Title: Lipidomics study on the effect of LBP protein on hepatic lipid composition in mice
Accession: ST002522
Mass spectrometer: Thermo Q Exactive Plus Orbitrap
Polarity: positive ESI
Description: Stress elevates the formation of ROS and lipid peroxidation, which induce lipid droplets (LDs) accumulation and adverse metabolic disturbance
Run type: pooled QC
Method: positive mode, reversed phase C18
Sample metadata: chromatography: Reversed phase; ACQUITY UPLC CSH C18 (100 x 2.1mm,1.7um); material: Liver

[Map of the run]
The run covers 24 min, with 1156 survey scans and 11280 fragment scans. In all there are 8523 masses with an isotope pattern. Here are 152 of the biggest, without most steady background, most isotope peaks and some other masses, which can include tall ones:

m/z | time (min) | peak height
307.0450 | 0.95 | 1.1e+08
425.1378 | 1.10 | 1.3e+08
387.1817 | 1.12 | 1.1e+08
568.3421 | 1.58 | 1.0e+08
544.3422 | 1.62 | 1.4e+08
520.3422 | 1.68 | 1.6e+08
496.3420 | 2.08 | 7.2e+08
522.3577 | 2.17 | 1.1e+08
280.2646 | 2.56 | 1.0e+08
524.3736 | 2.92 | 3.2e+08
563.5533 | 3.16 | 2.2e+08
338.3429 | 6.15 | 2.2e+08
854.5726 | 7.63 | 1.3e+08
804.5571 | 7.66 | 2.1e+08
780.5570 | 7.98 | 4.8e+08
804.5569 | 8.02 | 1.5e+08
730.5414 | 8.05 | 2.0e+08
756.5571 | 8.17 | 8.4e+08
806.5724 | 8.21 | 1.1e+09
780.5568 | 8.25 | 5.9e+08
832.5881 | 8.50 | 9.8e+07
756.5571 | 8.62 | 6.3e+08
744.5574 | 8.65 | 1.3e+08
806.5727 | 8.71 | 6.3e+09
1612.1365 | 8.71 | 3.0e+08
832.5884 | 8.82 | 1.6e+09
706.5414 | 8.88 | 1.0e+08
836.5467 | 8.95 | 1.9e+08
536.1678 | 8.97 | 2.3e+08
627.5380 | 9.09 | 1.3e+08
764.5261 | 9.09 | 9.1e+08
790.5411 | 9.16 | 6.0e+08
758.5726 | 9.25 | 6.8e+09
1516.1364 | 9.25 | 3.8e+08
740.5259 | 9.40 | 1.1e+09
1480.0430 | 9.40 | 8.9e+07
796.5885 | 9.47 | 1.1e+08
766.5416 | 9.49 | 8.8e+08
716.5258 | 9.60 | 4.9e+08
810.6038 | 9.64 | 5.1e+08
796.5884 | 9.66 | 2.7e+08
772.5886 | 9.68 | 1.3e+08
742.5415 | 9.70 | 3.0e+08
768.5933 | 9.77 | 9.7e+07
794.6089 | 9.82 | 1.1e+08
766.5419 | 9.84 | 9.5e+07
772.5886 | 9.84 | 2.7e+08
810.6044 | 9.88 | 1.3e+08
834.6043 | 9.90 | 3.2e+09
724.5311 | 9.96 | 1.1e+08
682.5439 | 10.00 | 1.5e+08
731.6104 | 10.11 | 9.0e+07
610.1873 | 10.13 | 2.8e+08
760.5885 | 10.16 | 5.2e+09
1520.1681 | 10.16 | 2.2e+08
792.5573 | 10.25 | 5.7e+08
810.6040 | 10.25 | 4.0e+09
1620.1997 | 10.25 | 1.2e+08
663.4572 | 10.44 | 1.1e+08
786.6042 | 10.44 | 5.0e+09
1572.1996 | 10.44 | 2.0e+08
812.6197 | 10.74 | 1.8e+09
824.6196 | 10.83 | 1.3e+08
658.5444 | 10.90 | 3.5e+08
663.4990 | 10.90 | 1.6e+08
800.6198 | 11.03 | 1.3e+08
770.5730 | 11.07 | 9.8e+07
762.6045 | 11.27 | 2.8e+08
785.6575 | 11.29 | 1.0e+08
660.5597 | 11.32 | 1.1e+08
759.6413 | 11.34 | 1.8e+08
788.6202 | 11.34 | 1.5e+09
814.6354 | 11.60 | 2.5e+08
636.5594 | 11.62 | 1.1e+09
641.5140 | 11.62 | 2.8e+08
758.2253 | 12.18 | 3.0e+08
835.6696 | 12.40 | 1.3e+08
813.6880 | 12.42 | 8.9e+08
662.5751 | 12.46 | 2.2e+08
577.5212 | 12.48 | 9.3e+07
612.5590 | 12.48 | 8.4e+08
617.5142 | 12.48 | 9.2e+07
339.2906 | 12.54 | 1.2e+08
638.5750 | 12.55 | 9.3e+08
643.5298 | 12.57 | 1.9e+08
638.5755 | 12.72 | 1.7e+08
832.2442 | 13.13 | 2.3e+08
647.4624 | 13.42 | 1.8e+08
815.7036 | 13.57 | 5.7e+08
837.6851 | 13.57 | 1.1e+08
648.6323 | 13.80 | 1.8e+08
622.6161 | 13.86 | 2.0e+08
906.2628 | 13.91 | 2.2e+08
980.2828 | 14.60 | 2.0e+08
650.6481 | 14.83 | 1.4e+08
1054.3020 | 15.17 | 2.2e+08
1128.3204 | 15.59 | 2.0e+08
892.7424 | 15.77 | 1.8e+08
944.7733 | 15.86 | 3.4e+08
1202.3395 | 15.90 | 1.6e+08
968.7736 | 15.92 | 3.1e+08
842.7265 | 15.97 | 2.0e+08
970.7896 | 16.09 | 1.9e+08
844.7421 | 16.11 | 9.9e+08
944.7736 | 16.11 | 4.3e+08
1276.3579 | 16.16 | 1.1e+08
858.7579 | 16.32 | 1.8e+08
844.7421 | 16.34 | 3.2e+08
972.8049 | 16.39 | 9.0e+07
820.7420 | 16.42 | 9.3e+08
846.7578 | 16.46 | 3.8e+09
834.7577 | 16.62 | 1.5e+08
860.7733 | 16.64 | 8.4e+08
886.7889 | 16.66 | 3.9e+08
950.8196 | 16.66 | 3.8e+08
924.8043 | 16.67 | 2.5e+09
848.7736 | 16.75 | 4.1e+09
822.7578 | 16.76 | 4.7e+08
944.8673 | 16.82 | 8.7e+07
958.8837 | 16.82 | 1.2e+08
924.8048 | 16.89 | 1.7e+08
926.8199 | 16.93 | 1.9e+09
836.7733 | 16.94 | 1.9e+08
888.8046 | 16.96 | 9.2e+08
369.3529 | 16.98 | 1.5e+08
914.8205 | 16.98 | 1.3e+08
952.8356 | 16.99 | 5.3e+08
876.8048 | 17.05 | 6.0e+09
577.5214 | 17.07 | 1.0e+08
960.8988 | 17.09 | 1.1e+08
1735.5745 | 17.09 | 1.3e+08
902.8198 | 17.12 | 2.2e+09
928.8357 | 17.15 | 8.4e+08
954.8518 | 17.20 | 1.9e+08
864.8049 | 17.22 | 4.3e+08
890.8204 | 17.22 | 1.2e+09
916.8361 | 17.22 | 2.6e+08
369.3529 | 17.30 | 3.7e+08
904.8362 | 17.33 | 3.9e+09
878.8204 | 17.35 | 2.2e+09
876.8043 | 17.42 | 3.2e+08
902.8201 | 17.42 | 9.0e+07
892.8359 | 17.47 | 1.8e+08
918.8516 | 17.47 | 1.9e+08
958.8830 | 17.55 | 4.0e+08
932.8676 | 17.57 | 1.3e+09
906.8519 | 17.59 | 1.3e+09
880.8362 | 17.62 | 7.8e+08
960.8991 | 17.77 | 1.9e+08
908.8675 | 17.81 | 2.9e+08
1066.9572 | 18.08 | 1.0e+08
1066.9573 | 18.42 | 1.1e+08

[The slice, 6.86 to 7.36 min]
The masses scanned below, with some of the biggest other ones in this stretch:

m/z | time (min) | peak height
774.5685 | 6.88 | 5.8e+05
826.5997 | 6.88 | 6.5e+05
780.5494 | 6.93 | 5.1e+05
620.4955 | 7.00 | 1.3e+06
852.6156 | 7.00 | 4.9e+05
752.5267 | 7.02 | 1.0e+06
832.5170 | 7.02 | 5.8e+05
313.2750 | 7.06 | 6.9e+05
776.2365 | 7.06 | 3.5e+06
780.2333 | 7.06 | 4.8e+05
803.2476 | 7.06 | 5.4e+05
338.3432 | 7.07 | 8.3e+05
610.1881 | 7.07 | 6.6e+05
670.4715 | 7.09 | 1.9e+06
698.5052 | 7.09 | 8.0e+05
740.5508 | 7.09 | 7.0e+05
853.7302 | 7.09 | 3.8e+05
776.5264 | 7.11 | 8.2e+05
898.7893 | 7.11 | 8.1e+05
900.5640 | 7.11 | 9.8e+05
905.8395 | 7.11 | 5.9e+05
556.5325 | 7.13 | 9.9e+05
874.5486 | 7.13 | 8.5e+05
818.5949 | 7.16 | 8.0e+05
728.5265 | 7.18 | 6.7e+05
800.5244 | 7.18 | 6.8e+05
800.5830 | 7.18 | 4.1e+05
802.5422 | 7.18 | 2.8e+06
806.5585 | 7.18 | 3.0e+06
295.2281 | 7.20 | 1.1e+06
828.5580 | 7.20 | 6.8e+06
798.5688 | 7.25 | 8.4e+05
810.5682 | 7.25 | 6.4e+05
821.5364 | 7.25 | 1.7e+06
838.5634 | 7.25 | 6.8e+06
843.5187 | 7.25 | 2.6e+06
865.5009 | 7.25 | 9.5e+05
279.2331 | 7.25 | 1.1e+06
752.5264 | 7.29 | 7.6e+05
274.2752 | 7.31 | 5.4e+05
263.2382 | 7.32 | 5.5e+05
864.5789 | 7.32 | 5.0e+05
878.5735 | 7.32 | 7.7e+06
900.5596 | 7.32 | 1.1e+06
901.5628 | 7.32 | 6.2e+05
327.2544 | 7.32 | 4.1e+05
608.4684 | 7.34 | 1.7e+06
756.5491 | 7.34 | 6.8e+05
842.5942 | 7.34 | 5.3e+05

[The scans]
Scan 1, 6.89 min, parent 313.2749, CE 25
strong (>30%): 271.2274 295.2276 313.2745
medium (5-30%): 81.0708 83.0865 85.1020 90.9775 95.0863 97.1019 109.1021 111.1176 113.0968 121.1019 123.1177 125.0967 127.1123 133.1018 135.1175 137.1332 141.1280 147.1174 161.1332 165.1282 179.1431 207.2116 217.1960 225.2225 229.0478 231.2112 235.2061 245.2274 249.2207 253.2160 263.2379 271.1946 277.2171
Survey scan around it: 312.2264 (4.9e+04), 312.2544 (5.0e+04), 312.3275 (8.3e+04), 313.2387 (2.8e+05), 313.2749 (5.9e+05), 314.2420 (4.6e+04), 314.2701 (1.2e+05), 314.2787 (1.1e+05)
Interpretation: Ion formula C19H37O3+; adduct and structure open. Possibly formed in the source.

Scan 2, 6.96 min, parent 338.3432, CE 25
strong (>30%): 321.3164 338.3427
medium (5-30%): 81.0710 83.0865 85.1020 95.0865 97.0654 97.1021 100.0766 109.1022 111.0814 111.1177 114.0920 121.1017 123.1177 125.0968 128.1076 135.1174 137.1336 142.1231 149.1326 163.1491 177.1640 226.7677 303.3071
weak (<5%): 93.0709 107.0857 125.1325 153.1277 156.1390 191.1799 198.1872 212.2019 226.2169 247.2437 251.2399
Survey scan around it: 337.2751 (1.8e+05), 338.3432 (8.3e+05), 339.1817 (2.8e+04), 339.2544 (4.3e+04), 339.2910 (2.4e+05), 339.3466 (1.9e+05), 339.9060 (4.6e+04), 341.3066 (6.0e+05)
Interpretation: Ion formula C22H44NO+; adduct and structure open. Likely class: Fatty Acyls.

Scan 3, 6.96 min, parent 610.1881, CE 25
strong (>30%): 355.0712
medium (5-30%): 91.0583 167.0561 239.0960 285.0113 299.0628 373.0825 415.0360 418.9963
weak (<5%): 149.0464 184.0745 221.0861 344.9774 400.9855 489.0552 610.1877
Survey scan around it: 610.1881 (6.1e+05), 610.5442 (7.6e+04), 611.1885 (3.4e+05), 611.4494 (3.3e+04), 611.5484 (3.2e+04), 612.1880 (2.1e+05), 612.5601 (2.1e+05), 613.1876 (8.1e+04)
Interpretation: Likely siloxane background ion.

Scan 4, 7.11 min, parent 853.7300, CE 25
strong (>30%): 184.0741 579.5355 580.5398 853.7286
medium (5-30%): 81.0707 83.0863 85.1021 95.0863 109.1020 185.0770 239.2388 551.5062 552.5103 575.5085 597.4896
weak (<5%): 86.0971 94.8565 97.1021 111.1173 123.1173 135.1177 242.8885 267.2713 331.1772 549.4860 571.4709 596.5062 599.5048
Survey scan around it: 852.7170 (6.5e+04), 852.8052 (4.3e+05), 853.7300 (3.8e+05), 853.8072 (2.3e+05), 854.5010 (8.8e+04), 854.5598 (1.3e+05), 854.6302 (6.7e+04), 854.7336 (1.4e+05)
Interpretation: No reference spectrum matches. No formula scored well. Fragments with one fitting formula: 109.1020 C8H13+, 95.0863 C7H11+, 85.1021 C6H13+, 83.0863 C6H11+, 81.0707 C6H9+.

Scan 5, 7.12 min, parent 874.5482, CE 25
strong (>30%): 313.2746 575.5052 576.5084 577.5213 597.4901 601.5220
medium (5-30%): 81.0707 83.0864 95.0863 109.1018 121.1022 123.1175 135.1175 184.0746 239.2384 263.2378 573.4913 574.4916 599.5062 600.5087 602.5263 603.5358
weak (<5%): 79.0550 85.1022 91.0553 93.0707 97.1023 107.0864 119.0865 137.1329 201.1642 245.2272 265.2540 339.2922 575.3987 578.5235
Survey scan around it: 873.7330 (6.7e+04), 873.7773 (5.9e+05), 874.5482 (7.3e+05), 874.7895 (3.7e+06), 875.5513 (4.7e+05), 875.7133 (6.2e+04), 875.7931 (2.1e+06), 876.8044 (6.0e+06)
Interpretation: Tentative composition C45H81NO13P+. Another ion of the same compound would help confirm this. The spectrum may be mixed.

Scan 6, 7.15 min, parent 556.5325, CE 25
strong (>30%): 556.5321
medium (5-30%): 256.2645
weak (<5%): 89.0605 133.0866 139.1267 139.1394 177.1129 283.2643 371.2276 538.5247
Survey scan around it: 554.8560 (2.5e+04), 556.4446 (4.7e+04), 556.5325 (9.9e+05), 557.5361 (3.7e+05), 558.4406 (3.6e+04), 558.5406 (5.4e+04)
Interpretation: Peaks explained: 538.5247 C34H68NO3+, 283.2643 C18H35O2+. Ion formula C34H70NO4+; adduct and structure open.

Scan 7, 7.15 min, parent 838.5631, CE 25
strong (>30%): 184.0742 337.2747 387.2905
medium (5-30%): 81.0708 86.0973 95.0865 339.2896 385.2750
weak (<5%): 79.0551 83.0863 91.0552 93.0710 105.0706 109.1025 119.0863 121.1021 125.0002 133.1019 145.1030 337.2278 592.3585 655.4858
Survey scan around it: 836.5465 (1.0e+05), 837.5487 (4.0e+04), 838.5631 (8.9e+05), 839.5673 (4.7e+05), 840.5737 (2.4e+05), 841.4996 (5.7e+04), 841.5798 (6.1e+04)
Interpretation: Ion C46H81NO10P+, likely [M+H]+ of C46H80NO10P; structure open.

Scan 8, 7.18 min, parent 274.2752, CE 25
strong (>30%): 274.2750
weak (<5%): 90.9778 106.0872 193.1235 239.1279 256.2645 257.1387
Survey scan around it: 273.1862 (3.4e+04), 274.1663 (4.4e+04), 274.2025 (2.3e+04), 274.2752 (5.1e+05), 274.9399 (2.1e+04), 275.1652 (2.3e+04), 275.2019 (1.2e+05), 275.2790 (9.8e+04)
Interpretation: Tentative composition C16H36NO2+.

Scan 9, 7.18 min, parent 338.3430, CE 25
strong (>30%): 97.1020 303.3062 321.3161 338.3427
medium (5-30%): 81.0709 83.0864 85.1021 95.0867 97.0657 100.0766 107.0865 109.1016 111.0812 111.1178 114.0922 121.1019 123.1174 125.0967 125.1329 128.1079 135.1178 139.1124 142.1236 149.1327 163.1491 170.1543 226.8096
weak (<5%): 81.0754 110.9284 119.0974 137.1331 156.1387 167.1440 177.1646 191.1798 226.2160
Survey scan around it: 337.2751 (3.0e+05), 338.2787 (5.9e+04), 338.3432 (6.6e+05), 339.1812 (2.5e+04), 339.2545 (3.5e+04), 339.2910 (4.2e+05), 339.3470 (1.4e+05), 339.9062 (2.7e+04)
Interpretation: Assigned ions: 303.3062 C22H39+, 97.1020 C7H13+. Ion formula C22H44NO+; adduct and structure open.

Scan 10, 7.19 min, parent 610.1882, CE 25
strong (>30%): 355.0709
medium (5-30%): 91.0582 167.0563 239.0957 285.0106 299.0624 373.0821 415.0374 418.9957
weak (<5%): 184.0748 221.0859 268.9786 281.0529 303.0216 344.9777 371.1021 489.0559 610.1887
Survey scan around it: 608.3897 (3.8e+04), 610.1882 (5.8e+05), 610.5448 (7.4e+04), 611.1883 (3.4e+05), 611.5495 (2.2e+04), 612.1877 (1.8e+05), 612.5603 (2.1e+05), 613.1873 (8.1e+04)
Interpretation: Likely siloxane background ion.

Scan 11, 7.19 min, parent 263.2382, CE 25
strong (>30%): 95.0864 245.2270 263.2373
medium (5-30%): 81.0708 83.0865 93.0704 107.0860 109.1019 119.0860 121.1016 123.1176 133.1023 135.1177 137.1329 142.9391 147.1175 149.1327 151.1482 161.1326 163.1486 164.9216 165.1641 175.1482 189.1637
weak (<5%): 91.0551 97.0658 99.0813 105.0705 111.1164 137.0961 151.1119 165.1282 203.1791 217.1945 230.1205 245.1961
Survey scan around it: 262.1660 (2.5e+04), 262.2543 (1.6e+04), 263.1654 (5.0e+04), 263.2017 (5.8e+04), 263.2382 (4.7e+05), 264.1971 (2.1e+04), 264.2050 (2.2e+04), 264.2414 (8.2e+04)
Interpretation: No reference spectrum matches. No formula scored well. Fragments with one fitting formula: 147.1175 C11H15+, 123.1176 C9H15+, 109.1019 C8H13+, 95.0864 C7H11+, 81.0708 C6H9+.

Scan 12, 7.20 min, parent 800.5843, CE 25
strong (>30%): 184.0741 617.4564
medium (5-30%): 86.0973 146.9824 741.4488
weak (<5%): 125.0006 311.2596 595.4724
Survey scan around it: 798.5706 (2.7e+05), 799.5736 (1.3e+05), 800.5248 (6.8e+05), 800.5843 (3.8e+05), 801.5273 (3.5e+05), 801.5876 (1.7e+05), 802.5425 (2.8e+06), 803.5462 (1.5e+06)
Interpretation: Fragment formulas: 184.0741 C5H15NO4P+, 86.0973 C5H12N+. Ion C44H83NO9P+, likely [M+H]+ of C44H82NO9P; structure open. The spectrum may be mixed.

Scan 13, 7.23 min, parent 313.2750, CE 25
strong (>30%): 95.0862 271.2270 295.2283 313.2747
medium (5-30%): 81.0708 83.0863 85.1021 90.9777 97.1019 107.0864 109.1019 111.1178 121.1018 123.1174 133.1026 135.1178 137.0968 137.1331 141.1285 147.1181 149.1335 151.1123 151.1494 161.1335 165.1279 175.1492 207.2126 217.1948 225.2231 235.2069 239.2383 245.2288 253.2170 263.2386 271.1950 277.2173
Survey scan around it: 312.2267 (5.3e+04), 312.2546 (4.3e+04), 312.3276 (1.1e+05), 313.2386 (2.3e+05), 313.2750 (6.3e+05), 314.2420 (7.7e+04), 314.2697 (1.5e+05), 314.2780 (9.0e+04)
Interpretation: Ion formula C19H37O3+; adduct and structure open.

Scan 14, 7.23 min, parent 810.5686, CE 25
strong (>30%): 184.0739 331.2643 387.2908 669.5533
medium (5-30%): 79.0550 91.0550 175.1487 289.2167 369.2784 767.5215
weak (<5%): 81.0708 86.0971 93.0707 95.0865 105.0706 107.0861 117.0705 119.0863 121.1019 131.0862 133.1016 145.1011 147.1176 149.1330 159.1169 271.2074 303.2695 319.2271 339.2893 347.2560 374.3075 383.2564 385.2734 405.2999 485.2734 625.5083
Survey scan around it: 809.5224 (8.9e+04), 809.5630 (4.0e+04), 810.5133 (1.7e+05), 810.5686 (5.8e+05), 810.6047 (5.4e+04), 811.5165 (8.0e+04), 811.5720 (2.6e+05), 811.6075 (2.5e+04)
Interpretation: Tentative composition C45H81NO9P+.

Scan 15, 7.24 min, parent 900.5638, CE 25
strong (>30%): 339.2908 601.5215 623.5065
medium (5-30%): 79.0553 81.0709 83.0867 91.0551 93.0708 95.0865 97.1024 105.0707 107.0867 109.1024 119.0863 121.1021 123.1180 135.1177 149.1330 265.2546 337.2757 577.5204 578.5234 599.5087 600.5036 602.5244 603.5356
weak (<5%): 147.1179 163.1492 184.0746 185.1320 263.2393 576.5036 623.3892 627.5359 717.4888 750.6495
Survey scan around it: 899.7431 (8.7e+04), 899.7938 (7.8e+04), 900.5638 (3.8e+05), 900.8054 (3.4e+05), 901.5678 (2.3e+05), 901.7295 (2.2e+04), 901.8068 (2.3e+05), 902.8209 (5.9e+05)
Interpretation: Assigned product ions: 601.5215 C39H69O4+, 339.2908 C21H39O3+, 95.0865 C7H11+, 81.0709 C6H9+. Tentatively the lipid PI 38:6 (C47H79O13P, [M+NH4]+).

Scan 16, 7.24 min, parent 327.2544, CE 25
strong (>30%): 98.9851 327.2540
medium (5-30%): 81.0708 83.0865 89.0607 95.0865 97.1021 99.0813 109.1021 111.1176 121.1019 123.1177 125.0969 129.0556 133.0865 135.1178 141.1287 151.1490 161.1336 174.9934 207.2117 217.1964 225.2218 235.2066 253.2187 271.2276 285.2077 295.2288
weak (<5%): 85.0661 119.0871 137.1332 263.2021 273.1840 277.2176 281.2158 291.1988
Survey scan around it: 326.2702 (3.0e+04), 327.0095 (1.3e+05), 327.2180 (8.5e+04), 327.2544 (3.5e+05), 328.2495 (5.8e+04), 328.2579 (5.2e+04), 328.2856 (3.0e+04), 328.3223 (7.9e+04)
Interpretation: Ion formula C19H35O4+; adduct and structure open. This scan alone may not settle the call.

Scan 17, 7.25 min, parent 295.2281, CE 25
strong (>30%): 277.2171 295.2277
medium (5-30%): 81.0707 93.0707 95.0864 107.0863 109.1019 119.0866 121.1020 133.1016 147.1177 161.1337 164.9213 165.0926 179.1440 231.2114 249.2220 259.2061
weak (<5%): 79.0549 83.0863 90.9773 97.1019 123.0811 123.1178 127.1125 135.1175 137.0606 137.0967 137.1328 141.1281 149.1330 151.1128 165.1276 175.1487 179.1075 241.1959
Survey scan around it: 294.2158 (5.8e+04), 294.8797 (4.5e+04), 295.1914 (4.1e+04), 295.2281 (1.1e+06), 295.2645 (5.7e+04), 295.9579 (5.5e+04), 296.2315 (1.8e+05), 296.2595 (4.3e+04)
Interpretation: Ion C18H31O3+, likely [M+H]+ of C18H30O3; structure open.

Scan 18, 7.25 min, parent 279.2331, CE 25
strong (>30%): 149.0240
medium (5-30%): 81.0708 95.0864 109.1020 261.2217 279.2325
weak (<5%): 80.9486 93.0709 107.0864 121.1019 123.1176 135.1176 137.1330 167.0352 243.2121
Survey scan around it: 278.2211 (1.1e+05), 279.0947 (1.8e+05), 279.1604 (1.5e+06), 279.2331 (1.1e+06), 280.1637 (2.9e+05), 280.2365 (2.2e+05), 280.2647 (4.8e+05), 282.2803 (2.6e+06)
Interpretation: Ion formula C18H31O2+; adduct and structure open. Some main peaks are unassigned, so the spectrum may be mixed. The spectrum may be mixed.

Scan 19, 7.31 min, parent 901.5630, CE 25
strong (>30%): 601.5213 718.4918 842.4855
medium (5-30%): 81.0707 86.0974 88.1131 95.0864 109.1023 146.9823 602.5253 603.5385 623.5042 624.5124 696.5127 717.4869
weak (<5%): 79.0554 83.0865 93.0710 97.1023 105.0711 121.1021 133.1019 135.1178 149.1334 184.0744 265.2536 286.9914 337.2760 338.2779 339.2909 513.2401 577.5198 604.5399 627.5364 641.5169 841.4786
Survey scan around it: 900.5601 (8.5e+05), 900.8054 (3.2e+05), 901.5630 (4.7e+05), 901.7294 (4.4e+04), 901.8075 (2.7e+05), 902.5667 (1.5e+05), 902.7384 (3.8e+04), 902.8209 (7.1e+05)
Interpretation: Tentative composition C47H83NO13P+. What was isolated is the M+1 isotope of that ion.

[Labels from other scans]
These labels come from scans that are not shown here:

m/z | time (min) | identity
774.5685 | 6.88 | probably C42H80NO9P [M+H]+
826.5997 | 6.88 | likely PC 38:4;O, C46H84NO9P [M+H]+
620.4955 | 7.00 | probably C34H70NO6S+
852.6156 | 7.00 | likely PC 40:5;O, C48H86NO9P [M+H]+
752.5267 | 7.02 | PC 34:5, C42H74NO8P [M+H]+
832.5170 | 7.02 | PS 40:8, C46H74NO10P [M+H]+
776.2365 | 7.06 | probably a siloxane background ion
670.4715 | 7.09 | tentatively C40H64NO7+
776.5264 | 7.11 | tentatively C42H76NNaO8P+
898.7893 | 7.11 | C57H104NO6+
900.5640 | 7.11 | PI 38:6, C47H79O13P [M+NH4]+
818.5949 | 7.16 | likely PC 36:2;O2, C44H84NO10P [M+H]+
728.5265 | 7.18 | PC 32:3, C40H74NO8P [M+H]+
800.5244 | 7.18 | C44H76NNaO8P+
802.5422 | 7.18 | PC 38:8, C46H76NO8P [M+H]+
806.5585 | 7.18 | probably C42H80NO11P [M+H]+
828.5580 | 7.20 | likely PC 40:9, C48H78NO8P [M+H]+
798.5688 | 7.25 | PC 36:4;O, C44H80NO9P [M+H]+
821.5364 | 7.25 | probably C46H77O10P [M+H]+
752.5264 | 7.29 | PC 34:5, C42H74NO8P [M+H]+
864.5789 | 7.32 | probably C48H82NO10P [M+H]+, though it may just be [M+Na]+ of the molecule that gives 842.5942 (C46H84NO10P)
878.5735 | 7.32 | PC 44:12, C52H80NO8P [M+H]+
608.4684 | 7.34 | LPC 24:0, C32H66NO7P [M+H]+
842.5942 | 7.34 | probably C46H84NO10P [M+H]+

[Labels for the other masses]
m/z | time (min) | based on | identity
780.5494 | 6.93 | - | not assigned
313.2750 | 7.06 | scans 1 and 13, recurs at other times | C19H37O3+ (perhaps background, or a peak's tail)
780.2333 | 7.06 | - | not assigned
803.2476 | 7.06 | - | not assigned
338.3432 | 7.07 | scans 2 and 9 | C22H44NO+
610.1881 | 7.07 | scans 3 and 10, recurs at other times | probably a siloxane background ion (perhaps background, or a peak's tail)
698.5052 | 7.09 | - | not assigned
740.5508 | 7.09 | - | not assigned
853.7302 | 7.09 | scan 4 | not assigned
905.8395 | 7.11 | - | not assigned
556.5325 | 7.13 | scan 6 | probably C34H70NO4+
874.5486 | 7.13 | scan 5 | tentatively C45H81NO13P+ (the spectrum may be mixed)
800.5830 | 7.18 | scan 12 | probably C44H82NO9P [M+H]+ (the spectrum may be mixed)
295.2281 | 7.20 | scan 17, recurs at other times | probably C18H30O3 [M+H]+ (perhaps background, or a peak's tail)
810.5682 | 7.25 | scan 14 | tentatively C45H81NO9P+
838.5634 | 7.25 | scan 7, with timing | probably [M+NH4]+ of the molecule that gives 821.5364 (C46H77O10P)
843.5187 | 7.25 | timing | probably [M+Na]+ of the molecule that gives 821.5364 (C46H77O10P)
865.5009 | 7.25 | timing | probably [M+2Na-H]+ of the molecule that gives 821.5364 (C46H77O10P)
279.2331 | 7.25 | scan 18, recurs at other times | probably C18H31O2+ (the spectrum may be mixed) (perhaps background, or a peak's tail)
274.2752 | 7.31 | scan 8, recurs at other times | tentatively C16H36NO2+ (perhaps background, or a peak's tail)
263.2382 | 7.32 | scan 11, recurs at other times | not assigned (perhaps background, or a peak's tail)
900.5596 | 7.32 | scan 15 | tentatively PI 38:6, C47H79O13P [M+NH4]+
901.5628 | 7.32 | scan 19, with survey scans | probably an isotope peak of 900.5596
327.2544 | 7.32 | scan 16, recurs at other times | probably C19H35O4+ (perhaps background, or a peak's tail)
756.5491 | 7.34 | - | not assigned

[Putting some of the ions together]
- At 7.25 min, 4 masses probably come from one molecule, C46H77O10P: 821.5364 [M+H]+, 843.5187 [M+Na]+, 838.5634 [M+NH4]+ and 865.5009 [M+2Na-H]+.